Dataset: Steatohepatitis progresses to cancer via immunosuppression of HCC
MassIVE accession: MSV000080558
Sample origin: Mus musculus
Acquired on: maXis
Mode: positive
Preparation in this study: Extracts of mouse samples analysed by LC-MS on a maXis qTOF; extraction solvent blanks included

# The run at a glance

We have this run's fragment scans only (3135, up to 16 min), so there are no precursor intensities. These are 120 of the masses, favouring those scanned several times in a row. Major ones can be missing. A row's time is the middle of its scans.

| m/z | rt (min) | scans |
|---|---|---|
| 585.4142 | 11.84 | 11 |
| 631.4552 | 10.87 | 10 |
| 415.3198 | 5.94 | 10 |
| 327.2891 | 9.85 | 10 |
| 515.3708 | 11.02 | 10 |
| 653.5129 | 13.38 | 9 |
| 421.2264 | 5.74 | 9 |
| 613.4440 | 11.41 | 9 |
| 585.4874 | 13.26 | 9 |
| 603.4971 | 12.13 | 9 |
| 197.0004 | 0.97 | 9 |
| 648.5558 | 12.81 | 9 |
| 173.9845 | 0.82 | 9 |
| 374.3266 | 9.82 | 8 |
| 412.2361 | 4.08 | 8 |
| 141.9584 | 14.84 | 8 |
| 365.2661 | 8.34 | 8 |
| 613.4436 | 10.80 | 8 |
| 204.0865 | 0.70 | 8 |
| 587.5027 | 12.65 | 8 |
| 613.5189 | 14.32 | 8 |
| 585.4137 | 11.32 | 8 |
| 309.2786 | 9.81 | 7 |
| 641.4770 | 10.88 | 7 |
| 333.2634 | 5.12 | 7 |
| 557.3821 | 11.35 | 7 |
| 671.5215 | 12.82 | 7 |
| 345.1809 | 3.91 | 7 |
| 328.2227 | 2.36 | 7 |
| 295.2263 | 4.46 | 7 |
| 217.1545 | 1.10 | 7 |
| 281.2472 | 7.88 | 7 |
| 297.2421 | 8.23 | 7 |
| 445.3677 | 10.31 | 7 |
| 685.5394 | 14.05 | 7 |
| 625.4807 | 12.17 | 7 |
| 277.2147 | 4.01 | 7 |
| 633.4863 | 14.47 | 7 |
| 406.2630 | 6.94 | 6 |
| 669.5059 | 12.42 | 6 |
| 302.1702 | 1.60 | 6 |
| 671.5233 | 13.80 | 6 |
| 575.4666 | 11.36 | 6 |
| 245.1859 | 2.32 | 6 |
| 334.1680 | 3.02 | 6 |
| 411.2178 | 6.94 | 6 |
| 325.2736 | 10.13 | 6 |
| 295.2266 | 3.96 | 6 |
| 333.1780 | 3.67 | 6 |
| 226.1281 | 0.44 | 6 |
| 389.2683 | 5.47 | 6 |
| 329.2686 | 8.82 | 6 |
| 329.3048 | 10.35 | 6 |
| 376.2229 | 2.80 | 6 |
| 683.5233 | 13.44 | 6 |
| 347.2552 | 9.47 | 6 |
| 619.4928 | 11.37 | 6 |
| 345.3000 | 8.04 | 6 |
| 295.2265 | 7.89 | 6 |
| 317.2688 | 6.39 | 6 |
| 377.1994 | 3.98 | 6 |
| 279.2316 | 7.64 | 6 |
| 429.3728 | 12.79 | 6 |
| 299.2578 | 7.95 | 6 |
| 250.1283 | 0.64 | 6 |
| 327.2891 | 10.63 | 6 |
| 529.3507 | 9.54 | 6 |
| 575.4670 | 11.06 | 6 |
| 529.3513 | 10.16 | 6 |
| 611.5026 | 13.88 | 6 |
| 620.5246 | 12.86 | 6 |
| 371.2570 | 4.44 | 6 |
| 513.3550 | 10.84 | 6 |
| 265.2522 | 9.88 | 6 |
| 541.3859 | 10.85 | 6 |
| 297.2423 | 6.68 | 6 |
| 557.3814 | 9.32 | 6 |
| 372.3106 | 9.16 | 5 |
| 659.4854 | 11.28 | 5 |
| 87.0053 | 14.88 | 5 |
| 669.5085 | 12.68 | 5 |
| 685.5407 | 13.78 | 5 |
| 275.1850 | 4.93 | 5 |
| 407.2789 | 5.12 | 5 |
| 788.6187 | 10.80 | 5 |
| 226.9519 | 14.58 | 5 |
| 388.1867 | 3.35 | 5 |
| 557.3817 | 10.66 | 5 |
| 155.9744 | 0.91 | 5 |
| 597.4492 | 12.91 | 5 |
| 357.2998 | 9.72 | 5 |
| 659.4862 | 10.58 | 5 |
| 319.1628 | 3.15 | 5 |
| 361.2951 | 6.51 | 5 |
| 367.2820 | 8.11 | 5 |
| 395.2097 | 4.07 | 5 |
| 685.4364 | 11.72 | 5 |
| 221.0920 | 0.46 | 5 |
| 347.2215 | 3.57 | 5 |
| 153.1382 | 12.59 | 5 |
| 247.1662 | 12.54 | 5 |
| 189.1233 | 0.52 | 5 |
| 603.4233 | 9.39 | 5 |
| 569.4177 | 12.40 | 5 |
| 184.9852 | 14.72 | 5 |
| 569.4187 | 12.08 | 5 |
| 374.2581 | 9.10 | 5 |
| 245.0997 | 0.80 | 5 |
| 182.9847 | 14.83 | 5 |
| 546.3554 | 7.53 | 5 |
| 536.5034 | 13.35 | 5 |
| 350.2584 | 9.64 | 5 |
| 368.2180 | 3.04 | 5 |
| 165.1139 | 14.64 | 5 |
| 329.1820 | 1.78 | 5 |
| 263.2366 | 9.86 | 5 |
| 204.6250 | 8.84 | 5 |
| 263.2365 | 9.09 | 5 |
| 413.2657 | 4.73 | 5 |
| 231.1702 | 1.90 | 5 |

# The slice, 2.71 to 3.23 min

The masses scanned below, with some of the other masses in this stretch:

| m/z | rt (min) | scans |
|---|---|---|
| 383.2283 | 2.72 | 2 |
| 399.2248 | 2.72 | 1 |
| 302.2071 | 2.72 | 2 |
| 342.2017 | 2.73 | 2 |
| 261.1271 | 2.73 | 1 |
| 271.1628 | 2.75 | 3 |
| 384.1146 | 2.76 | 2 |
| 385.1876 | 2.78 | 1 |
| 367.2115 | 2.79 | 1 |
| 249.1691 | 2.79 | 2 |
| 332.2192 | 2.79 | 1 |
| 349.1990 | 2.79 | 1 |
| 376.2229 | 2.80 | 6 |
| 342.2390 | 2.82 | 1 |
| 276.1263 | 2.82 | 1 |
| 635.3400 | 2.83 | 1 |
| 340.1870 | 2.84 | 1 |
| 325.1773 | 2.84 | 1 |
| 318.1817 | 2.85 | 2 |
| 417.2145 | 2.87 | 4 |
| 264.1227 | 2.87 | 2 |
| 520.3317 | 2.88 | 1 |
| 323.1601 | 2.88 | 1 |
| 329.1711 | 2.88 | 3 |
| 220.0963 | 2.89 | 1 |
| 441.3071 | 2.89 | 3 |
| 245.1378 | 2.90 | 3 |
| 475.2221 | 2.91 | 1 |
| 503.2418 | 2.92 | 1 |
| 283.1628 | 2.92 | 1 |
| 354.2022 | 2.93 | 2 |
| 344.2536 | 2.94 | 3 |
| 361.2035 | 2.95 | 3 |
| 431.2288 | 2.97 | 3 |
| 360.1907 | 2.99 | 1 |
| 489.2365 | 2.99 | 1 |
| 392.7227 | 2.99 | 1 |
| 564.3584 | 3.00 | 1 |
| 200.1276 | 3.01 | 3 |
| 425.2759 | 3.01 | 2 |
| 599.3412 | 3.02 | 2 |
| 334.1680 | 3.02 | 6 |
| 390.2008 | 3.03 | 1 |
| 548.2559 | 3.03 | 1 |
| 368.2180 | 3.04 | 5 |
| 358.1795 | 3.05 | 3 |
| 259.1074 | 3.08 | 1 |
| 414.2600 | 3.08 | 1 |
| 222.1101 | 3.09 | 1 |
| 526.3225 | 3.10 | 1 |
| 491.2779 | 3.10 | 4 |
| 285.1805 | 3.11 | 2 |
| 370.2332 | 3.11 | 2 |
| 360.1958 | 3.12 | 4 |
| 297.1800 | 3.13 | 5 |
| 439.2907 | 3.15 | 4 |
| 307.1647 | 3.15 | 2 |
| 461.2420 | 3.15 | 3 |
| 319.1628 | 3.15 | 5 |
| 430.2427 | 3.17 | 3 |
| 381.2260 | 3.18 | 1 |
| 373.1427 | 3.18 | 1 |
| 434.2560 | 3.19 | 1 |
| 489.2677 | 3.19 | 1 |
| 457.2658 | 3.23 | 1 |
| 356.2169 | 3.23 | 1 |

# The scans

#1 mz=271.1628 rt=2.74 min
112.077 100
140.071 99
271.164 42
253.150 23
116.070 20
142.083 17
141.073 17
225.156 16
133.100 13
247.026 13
Fragments with one fitting formula: 116.070 C5H10NO2+.

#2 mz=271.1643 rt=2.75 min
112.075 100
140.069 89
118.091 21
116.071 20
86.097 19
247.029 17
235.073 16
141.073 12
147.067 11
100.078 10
The ion is C13H23N2O4+. This scan alone may not settle the call.

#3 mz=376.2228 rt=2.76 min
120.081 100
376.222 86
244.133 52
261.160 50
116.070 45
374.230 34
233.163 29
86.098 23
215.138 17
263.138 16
C20H30N3O4+; most likely C20H29N3O4 as [M+H]+. No structure assigned. Estimated probability 0.82.
Assigned peaks: m/z 376.222 precursor; m/z 263.138 C14H19N2O3+; m/z 261.160 C15H21N2O2+; m/z 244.133 C15H18NO2+; m/z 120.081 C8H10N+; m/z 116.070 C5H10NO2+
Structure candidates for C20H29N3O4 [M+H]+, most likely first: Leu-Phe-Pro, CC(C)CC(N)C(=O)NC(Cc1ccccc1)C(=O)N1CCCC1C(=O)O: 21%; Ile-Phe-Pro, CCC(C)C(N)C(=O)NC(Cc1ccccc1)C(=O)N1CCCC1C(=O)O: 19%; Phe-Leu-Pro, CC(C)CC(NC(=O)C(N)Cc1ccccc1)C(=O)N1CCCC1C(=O)O: 9%; Phe-Ile-Pro, CCC(C)C(NC(=O)C(N)Cc1ccccc1)C(=O)N1CCCC1C(=O)O: 9%; not listed: 42%

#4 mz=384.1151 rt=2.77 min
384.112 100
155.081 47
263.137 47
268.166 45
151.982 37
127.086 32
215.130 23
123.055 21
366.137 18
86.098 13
No confident match or formula.

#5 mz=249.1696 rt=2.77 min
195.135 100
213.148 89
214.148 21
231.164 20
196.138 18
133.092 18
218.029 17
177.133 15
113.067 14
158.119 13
Best ion formula, uncertain: C12H25O5+.

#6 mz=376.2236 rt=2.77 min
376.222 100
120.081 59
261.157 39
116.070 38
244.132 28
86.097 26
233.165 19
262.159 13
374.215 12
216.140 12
C20H30N3O4+; most likely C20H29N3O4 as [M+H]+. No structure assigned. Estimated probability 0.80.
Assigned peaks: m/z 376.222 precursor; m/z 233.165 C14H21N2O+; m/z 120.081 C8H10N+; m/z 116.070 C5H10NO2+; m/z 86.097 C5H12N+
Structure candidates for C20H29N3O4 [M+H]+, most likely first: Leu-Phe-Pro, CC(C)CC(N)C(=O)NC(Cc1ccccc1)C(=O)N1CCCC1C(=O)O: 21%; Ile-Phe-Pro, CCC(C)C(N)C(=O)NC(Cc1ccccc1)C(=O)N1CCCC1C(=O)O: 18%; Phe-Leu-Pro, CC(C)CC(NC(=O)C(N)Cc1ccccc1)C(=O)N1CCCC1C(=O)O: 6%; Phe-Ile-Pro, CCC(C)C(NC(=O)C(N)Cc1ccccc1)C(=O)N1CCCC1C(=O)O: 5%; not listed: 50%

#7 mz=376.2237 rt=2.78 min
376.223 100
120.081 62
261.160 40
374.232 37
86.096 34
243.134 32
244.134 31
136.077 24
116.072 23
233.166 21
Best ion formula, uncertain: C20H30N3O4+. Estimated probability 0.56.
Assigned peaks: m/z 376.223 precursor; m/z 261.160 C15H21N2O2+; m/z 244.134 C15H18NO2+; m/z 243.134 C11H19N2O4+; m/z 233.166 C14H21N2O+; m/z 120.081 C8H10N+; m/z 86.096 C5H12N+
Structure candidates for C20H29N3O4 [M+H]+, most likely first: Leu-Phe-Pro, CC(C)CC(N)C(=O)NC(Cc1ccccc1)C(=O)N1CCCC1C(=O)O: 21%; Ile-Phe-Pro, CCC(C)C(N)C(=O)NC(Cc1ccccc1)C(=O)N1CCCC1C(=O)O: 10%; Phe-Leu-Pro, CC(C)CC(NC(=O)C(N)Cc1ccccc1)C(=O)N1CCCC1C(=O)O: 6%; Phe-Ile-Pro, CCC(C)C(NC(=O)C(N)Cc1ccccc1)C(=O)N1CCCC1C(=O)O: 6%; not listed: 57%

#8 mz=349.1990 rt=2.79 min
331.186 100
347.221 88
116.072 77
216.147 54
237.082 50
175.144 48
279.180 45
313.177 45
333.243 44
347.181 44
Precursor loses 2 H2O to 313.177.

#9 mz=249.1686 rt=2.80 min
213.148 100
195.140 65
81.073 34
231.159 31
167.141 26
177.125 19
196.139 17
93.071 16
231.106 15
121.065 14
Precursor loses H2O to 231.159, 2 H2O to 213.148. Fragments with one fitting formula: 93.071 C7H9+.

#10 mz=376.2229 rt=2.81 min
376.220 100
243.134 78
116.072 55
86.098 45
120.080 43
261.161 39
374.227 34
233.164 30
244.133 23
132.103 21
Fragments with one fitting formula: 132.103 C6H14NO2+, 120.080 C8H10N+. Commonly read as 120.080 (phenylalanine immonium), though other structures fit.

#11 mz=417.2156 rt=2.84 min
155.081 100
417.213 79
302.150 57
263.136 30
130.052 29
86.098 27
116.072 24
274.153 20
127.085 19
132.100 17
C21H29N4O5+; most likely C21H28N4O5 as [M+H]+. No structure assigned. This scan alone may not settle the call. Estimated probability 0.72.
Assigned peaks: m/z 417.213 precursor; m/z 302.150 C16H20N3O3+; m/z 263.136 C9H19N4O5+; m/z 155.081 C7H11N2O2+; m/z 130.052 C8H6N2+•

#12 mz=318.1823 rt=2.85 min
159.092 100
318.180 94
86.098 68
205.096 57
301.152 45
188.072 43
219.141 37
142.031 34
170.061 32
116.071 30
Tentatively H-ile-trp-oh, CCC(C)C(N)C(=O)NC(Cc1c[nH]c2ccccc12)C(=O)O or a related isomer (C17H23N3O3, [M+H]+).

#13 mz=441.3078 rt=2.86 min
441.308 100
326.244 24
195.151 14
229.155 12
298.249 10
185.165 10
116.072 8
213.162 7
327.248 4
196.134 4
C22H41N4O5+; most likely C22H40N4O5 as [M+H]+. No structure assigned. Estimated probability 0.72.
Assigned peaks: m/z 441.308 precursor; m/z 326.244 C17H32N3O3+; m/z 298.249 C16H32N3O2+; m/z 229.155 C11H21N2O3+; m/z 196.134 C11H18NO2+; m/z 185.165 C10H21N2O+

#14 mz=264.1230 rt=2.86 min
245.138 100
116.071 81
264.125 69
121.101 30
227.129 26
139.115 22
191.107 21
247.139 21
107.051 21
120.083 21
Fragments with one fitting formula: 121.101 C9H13+, 116.071 C5H10NO2+.

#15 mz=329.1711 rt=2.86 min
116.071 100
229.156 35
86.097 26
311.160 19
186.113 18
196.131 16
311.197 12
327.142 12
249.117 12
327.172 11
The ion is C15H25N2O6+. Estimated probability 0.91.
Assigned peaks: m/z 311.160 C15H23N2O5+ (loss of H2O); m/z 186.113 C9H16NO3+; m/z 116.071 C5H10NO2+; m/z 86.097 C5H12N+

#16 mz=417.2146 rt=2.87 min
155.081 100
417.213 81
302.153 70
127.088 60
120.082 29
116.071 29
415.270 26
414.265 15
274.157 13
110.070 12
Best ion formula, uncertain: C21H29N4O5+. Estimated probability 0.58.
Assigned peaks: m/z 417.213 precursor; m/z 274.157 C17H22O3+•; m/z 155.081 C7H11N2O2+; m/z 116.071 C5H10NO2+
Structure candidates for C21H28N4O5 [M+H]+, most likely first: NCC(=O)N1CCCC1C(=O)NC(Cc1ccccc1)C(=O)N1CCCC1C(=O)O (in silico): 8%; CC=C(NC(=O)C(C)N)C(=O)NC(Cc1ccccc1)C(=O)N1CCCC1C(=O)O (in silico): 3%; not listed: 89%

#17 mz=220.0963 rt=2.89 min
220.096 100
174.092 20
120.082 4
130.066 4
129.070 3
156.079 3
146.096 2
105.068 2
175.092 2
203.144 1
The ion is C12H14NO3+. Estimated probability 1.00.
Assigned peaks: m/z 220.096 precursor; m/z 174.092 C11H12NO+ (loss of CH2O2); m/z 146.096 C10H12N+ (loss of C2H2O3); m/z 129.070 C10H9+ (loss of C2H5NO3)

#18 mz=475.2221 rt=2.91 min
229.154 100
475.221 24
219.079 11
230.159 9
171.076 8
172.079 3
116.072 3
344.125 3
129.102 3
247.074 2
The ion is C20H35N4O7S+. Estimated probability 1.00.
Assigned peaks: m/z 475.221 precursor; m/z 229.154 C11H21N2O3+; m/z 171.076 C7H11N2O3+

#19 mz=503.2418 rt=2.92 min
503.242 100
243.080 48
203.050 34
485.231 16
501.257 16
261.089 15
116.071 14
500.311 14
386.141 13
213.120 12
Precursor loses H2O to 485.231. Fragments with one fitting formula: 116.071 C5H10NO2+.

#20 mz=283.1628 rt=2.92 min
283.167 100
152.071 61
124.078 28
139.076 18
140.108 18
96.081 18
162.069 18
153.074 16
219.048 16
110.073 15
Fragments with one fitting formula: 140.108 C8H14NO+, 96.081 C6H10N+.

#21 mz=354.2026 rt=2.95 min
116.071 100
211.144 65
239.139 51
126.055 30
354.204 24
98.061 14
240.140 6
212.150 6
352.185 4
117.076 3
C17H28N3O5+; most likely C17H27N3O5 as [M+H]+. No structure assigned. Estimated probability 0.97.
Assigned peaks: m/z 354.204 precursor; m/z 239.139 C12H19N2O3+; m/z 211.144 C11H19N2O2+; m/z 126.055 C6H8NO2+; m/z 116.071 C5H10NO2+; m/z 98.061 C5H8NO+
Structure candidates for C17H27N3O5 [M+H]+, most likely first: CCC(C)C(NC(=O)C1CCCN1C=O)C(=O)N1CCCC1C(=O)O (in silico): 12%; CC(C)CC(NC(=O)C1CCCN1C=O)C(=O)N1CCCC1C(=O)O (in silico): 6%; not listed: 82%

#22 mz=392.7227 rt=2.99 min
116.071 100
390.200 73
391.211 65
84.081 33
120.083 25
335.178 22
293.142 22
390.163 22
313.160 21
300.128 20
Fragments with one fitting formula: 116.071 C5H10NO2+, 84.081 C5H10N+. Commonly read as 84.081 (lysine or pipecolate immonium), though other structures fit.

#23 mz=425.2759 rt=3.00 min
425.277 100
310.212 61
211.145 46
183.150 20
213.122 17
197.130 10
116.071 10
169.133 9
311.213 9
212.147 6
C21H37N4O5+; most likely C21H36N4O5 as [M+H]+. No structure assigned. Estimated probability 0.98.
Assigned peaks: m/z 425.277 precursor; m/z 311.213 C20H27N2O+; m/z 310.212 C16H28N3O3+; m/z 211.145 C11H19N2O2+; m/z 183.150 C10H19N2O+; m/z 169.133 C9H17N2O+; m/z 116.071 C5H10NO2+
Structure candidates for C21H36N4O5 [M+H]+, most likely first: CC(C)CC(N)C(=O)N1CCCC1C(=O)NC(C(=O)N1CCCC1C(=O)O)C(C)C (in silico): 7%; CCC(C)C(N)C(=O)N1CCCC1C(=O)NC(C(=O)N1CCCC1C(=O)O)C(C)C (in silico): 5%; not listed: 88%

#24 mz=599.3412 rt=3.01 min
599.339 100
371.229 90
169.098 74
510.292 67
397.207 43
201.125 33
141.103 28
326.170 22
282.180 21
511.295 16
C27H47N6O9+; most likely C27H46N6O9 as [M+H]+. No structure assigned. Estimated probability 0.92.
Assigned peaks: m/z 599.339 precursor; m/z 510.292 C24H40N5O7+ (loss of C3H7NO2); m/z 397.207 C18H29N4O6+; m/z 201.125 C9H17N2O3+; m/z 141.103 C7H13N2O+

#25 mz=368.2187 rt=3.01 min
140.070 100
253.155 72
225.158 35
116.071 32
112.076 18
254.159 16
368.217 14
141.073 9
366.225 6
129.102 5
C18H30N3O5+; most likely C18H29N3O5 as [M+H]+. No structure assigned. Estimated probability 0.95.
Assigned peaks: m/z 368.217 precursor; m/z 253.155 C13H21N2O3+; m/z 140.070 C7H10NO2+; m/z 129.102 C6H13N2O+; m/z 116.071 C5H10NO2+; m/z 112.076 C6H10NO+
Structure candidates for C18H29N3O5 [M+H]+, most likely first: CCC(C)C(NC(=O)C1CCCN1C(C)=O)C(=O)N1CCCC1C(=O)O (in silico): 9%; CC(=O)N1CCCC1C(=O)NC(CC(C)C)C(=O)N1CCCC1C(=O)O (in silico): 8%; not listed: 83%

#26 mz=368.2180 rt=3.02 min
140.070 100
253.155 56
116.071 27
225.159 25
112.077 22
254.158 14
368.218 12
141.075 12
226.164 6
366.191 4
C18H30N3O5+; most likely C18H29N3O5 as [M+H]+. No structure assigned. Estimated probability 0.95. Likely class: Polypeptides.
Assigned peaks: m/z 368.218 precursor; m/z 253.155 C13H21N2O3+; m/z 225.159 C12H21N2O2+; m/z 140.070 C7H10NO2+; m/z 116.071 C5H10NO2+
Structure candidates for C18H29N3O5 [M+H]+, most likely first: CCC(C)C(NC(=O)C1CCCN1C(C)=O)C(=O)N1CCCC1C(=O)O (in silico): 9%; CC(=O)N1CCCC1C(=O)NC(CC(C)C)C(=O)N1CCCC1C(=O)O (in silico): 8%; not listed: 83%

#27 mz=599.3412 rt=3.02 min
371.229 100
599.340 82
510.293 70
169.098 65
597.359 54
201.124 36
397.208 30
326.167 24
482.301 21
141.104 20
C27H47N6O9+; most likely C27H46N6O9 as [M+H]+. No structure assigned. Estimated probability 0.91.
Assigned peaks: m/z 599.340 precursor; m/z 510.293 C24H40N5O7+ (loss of C3H7NO2); m/z 397.208 C18H29N4O6+; m/z 326.167 C10H24N5O7+; m/z 201.124 C9H17N2O3+; m/z 169.098 C8H13N2O2+

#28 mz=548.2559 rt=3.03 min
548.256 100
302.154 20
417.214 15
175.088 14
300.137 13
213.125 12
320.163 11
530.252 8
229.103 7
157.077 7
Not annotated.

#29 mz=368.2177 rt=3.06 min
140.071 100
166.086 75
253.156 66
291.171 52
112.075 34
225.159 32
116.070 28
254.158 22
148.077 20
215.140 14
C18H30N3O5+; most likely C18H29N3O5 as [M+H]+. No structure assigned. Estimated probability 0.92.
Assigned peaks: m/z 291.171 C16H23N2O3+ (loss of C2H7NO2); m/z 253.156 C13H21N2O3+; m/z 215.140 C10H19N2O3+; m/z 166.086 C9H12NO2+; m/z 148.077 C9H10NO+; m/z 140.071 C7H10NO2+; m/z 116.070 C5H10NO2+; m/z 112.075 C6H10NO+
Structure candidates for C18H29N3O5 [M+H]+, most likely first: CCC(C)C(NC(=O)C1CCCN1C(C)=O)C(=O)N1CCCC1C(=O)O (in silico): 9%; CC(=O)N1CCCC1C(=O)NC(CC(C)C)C(=O)N1CCCC1C(=O)O (in silico): 5%; not listed: 86%

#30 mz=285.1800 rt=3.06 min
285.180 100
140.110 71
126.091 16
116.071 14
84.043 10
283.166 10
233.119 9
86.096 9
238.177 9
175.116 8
Fragments with one fitting formula: 116.071 C5H10NO2+, 86.096 C5H12N+.

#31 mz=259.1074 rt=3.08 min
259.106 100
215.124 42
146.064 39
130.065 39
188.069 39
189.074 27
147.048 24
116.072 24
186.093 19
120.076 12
Precursor loses C5H7NO3 to 130.065. Fragments with one fitting formula: 130.065 C9H8N+, 116.072 C5H10NO2+. Commonly read as 130.065 (indole methylene), though other structures fit.

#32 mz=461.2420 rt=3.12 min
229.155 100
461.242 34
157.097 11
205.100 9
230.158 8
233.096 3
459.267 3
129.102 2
The ion is C20H37N4O6S+. Estimated probability 0.99.
Assigned peaks: m/z 461.242 precursor; m/z 229.155 C11H21N2O3+; m/z 157.097 C7H13N2O2+

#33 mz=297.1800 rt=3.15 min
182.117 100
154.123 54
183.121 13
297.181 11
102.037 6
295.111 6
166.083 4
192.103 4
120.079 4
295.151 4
C15H25N2O4+; most likely C15H24N2O4 as [M+H]+. No structure assigned. Estimated probability 0.95.
Assigned peaks: m/z 297.181 precursor; m/z 192.103 C11H14NO2+; m/z 182.117 C10H16NO2+; m/z 154.123 C9H16NO+

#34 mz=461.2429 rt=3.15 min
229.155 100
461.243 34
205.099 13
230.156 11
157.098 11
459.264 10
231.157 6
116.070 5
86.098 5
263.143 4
C20H37N4O6S+; most likely C20H36N4O6S as [M+H]+. No structure assigned. Estimated probability 0.91. Likely class: Carboxylic acids and derivatives.
Assigned peaks: m/z 461.243 precursor; m/z 229.155 C11H21N2O3+; m/z 116.070 C5H10NO2+
Structure candidates for C20H36N4O6S [M+H]+, most likely first: CCC(C)C(NC(=O)C1CCCN1C(=O)C(CCSC)NC(=O)C(N)C(C)O)C(=O)O (in silico): 13%; CSCCC(NC(=O)C(N)C(C)O)C(=O)N1CCCC1C(=O)NC(CC(C)C)C(=O)O (in silico): 6%; not listed: 81%

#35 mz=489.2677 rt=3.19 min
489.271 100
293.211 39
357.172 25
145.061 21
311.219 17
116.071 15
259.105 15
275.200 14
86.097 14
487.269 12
Fragments with one fitting formula: 145.061 C5H9N2O3+, 116.071 C5H10NO2+.

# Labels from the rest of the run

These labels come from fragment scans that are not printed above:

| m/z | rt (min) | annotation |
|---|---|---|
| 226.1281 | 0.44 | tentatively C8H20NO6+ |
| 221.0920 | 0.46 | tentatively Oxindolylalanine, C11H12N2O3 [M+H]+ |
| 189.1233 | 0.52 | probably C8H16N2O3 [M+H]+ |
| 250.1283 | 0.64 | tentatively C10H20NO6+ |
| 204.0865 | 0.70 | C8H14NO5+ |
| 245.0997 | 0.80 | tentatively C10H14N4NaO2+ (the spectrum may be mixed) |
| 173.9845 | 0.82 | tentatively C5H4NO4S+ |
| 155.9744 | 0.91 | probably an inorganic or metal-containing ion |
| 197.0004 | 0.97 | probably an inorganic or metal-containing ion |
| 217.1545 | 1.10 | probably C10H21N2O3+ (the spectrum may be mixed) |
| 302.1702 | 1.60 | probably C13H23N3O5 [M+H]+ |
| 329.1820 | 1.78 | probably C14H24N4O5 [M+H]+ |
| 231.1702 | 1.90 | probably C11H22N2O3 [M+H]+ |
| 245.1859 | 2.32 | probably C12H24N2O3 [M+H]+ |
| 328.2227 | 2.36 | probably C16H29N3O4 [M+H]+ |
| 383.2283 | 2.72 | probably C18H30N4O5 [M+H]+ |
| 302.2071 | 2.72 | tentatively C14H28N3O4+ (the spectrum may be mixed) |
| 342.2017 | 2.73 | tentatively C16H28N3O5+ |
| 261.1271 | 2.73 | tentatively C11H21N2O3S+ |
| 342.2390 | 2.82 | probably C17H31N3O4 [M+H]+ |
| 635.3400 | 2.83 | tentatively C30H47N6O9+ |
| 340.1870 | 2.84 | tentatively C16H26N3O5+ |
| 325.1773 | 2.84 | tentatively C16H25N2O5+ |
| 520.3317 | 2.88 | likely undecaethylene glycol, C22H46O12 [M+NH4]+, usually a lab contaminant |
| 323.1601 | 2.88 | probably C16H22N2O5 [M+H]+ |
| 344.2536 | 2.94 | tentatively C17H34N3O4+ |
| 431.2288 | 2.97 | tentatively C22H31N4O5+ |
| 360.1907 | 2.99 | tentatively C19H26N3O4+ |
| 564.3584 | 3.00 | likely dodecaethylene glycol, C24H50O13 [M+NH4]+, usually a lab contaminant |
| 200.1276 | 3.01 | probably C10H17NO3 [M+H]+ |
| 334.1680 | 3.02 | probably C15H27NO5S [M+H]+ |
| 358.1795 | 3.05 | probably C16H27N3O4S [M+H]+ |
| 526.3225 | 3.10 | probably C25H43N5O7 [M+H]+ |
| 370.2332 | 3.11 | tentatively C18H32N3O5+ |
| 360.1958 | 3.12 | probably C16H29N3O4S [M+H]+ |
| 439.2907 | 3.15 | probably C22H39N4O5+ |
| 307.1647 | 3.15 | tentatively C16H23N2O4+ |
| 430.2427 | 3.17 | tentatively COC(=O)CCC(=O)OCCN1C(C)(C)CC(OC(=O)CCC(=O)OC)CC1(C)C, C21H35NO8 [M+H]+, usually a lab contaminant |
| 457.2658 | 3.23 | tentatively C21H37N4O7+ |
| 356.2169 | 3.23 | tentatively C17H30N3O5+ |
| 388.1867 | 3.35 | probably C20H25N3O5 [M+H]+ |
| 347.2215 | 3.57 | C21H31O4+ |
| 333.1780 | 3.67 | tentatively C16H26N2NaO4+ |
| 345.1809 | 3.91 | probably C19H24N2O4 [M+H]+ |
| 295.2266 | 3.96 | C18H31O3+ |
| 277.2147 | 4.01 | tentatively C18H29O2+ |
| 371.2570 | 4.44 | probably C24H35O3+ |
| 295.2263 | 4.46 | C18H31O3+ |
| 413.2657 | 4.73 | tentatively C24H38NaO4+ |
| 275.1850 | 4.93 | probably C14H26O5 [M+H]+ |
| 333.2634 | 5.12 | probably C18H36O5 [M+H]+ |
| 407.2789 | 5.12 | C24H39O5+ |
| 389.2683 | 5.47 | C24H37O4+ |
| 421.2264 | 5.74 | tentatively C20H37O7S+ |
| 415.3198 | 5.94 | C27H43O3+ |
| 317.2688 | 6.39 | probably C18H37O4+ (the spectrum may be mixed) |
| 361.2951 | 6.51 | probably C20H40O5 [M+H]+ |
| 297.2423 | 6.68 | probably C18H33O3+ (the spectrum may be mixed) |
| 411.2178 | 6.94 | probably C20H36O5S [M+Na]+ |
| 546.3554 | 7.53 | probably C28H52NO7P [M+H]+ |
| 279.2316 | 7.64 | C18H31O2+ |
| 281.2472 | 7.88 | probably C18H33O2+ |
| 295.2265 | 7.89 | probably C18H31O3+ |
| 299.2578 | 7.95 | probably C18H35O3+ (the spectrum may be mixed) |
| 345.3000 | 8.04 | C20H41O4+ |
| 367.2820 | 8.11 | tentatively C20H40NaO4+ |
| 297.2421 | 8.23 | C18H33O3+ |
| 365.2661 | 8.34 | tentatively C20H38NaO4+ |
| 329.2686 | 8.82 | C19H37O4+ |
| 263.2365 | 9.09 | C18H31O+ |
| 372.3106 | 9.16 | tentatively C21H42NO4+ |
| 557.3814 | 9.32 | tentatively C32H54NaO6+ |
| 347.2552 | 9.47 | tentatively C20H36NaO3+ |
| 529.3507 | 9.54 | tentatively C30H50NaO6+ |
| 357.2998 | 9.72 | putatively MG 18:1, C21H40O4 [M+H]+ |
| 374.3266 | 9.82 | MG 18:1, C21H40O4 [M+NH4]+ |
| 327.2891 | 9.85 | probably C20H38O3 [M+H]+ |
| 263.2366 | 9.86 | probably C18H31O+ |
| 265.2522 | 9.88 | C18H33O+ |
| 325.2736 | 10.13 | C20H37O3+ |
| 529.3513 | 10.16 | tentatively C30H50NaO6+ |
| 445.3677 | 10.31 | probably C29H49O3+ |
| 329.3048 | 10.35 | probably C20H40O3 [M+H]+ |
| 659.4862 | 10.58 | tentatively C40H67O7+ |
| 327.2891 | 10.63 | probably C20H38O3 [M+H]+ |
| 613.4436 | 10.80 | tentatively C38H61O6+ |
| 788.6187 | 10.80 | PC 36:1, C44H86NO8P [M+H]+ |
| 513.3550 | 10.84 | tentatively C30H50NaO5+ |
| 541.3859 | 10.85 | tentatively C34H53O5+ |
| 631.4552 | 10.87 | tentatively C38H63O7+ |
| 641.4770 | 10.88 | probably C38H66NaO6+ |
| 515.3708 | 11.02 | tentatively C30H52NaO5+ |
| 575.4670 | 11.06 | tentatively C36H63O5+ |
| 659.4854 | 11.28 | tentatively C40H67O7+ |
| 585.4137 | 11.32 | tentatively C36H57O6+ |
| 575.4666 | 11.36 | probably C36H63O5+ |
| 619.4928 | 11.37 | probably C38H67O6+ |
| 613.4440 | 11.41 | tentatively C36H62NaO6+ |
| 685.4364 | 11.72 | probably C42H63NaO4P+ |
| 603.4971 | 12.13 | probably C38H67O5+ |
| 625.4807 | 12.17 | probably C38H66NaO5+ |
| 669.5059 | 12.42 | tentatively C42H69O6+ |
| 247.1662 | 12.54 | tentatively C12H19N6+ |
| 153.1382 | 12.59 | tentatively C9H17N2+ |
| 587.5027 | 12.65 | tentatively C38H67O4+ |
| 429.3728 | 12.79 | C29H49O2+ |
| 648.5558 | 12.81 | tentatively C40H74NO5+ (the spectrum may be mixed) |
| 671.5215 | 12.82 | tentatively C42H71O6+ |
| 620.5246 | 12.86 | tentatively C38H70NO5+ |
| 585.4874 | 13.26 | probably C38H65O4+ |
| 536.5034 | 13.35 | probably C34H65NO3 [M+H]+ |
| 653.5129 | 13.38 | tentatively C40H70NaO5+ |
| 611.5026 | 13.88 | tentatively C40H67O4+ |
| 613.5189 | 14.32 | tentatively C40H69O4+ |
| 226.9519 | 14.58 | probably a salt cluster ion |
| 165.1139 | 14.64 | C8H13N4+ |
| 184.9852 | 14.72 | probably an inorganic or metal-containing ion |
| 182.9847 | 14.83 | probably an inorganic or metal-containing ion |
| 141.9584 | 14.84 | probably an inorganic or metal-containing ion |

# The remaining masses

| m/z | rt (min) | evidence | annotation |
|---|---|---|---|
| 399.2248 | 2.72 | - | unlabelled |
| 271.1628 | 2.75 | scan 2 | probably C13H23N2O4+ |
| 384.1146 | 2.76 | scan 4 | unlabelled |
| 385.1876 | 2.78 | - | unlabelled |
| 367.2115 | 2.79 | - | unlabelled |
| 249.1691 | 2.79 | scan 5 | tentatively C12H25O5+ |
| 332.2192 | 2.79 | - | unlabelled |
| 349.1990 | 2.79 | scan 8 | unlabelled |
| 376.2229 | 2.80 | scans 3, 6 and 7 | probably C20H29N3O4 [M+H]+ |
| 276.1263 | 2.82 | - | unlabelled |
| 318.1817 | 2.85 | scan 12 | tentatively H-ile-trp-oh or an isomer, C17H23N3O3 [M+H]+ |
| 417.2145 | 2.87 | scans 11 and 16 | probably C21H28N4O5 [M+H]+ |
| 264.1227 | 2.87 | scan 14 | unlabelled |
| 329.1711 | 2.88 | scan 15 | C15H25N2O6+ |
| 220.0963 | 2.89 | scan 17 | C12H14NO3+ |
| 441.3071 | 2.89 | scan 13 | probably C22H40N4O5 [M+H]+ |
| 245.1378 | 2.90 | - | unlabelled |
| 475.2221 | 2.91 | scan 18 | C20H35N4O7S+ |
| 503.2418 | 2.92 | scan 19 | unlabelled |
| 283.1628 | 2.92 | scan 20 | unlabelled |
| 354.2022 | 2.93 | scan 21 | probably C17H27N3O5 [M+H]+ |
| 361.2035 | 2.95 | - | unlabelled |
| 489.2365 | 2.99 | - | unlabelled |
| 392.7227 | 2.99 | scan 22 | unlabelled |
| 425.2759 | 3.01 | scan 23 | probably C21H36N4O5 [M+H]+ |
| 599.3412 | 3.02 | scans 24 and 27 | probably C27H46N6O9 [M+H]+ |
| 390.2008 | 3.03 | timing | probably [M+Na]+ of the molecule that gives 368.2180 (C18H29N3O5) |
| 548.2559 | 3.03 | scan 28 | unlabelled |
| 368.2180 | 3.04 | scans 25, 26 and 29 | probably C18H29N3O5 [M+H]+ |
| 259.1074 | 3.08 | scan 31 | unlabelled |
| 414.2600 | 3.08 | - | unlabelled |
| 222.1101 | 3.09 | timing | probably [M+Na]+ of the molecule that gives 200.1276 (C10H17NO3) |
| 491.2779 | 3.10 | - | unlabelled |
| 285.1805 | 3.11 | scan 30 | unlabelled |
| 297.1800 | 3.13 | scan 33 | probably C15H24N2O4 [M+H]+ |
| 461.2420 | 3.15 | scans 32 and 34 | probably C20H36N4O6S [M+H]+ |
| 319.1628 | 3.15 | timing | probably [M+Na]+ of the molecule that gives 297.1800 (C15H24N2O4) |
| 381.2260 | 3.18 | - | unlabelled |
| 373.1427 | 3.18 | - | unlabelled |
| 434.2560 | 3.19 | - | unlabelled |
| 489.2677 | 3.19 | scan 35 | unlabelled |
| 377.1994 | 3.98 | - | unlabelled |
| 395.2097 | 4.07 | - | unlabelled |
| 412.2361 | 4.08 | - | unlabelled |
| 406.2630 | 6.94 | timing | probably [M+NH4]+ of the molecule that gives 411.2178 (C20H36O5S) |
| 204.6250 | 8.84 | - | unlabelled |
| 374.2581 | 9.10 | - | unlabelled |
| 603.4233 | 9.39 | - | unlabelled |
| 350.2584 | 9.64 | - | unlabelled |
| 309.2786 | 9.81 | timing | probably [M+H-H2O]+ of the molecule that gives 327.2891 (C20H38O3) |
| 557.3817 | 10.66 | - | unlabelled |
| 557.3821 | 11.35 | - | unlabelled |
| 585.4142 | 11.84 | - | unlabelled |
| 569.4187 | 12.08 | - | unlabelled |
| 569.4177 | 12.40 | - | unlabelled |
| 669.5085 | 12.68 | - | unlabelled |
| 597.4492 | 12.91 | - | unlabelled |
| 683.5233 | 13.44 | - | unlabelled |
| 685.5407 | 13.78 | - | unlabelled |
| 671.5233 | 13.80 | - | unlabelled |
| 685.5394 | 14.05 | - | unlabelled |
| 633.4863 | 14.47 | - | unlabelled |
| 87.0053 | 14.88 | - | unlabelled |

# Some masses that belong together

- At 3.01 min, 2 masses probably come from one molecule, C10H17NO3: 200.1276 [M+H]+ and 222.1101 [M+Na]+.
- At 3.04 min, 2 masses probably come from one molecule, C18H29N3O5: 368.2180 [M+H]+ and 390.2008 [M+Na]+.
- At 3.13 min, 2 masses probably come from one molecule, C15H24N2O4: 297.1800 [M+H]+ and 319.1628 [M+Na]+.
- At 6.94 min, 2 masses probably come from one molecule, C20H36O5S: 411.2178 [M+Na]+ and 406.2630 [M+NH4]+.
- At 9.85 min, 2 masses probably come from one molecule, C20H38O3: 327.2891 [M+H]+ and 309.2786 [M+H-H2O]+.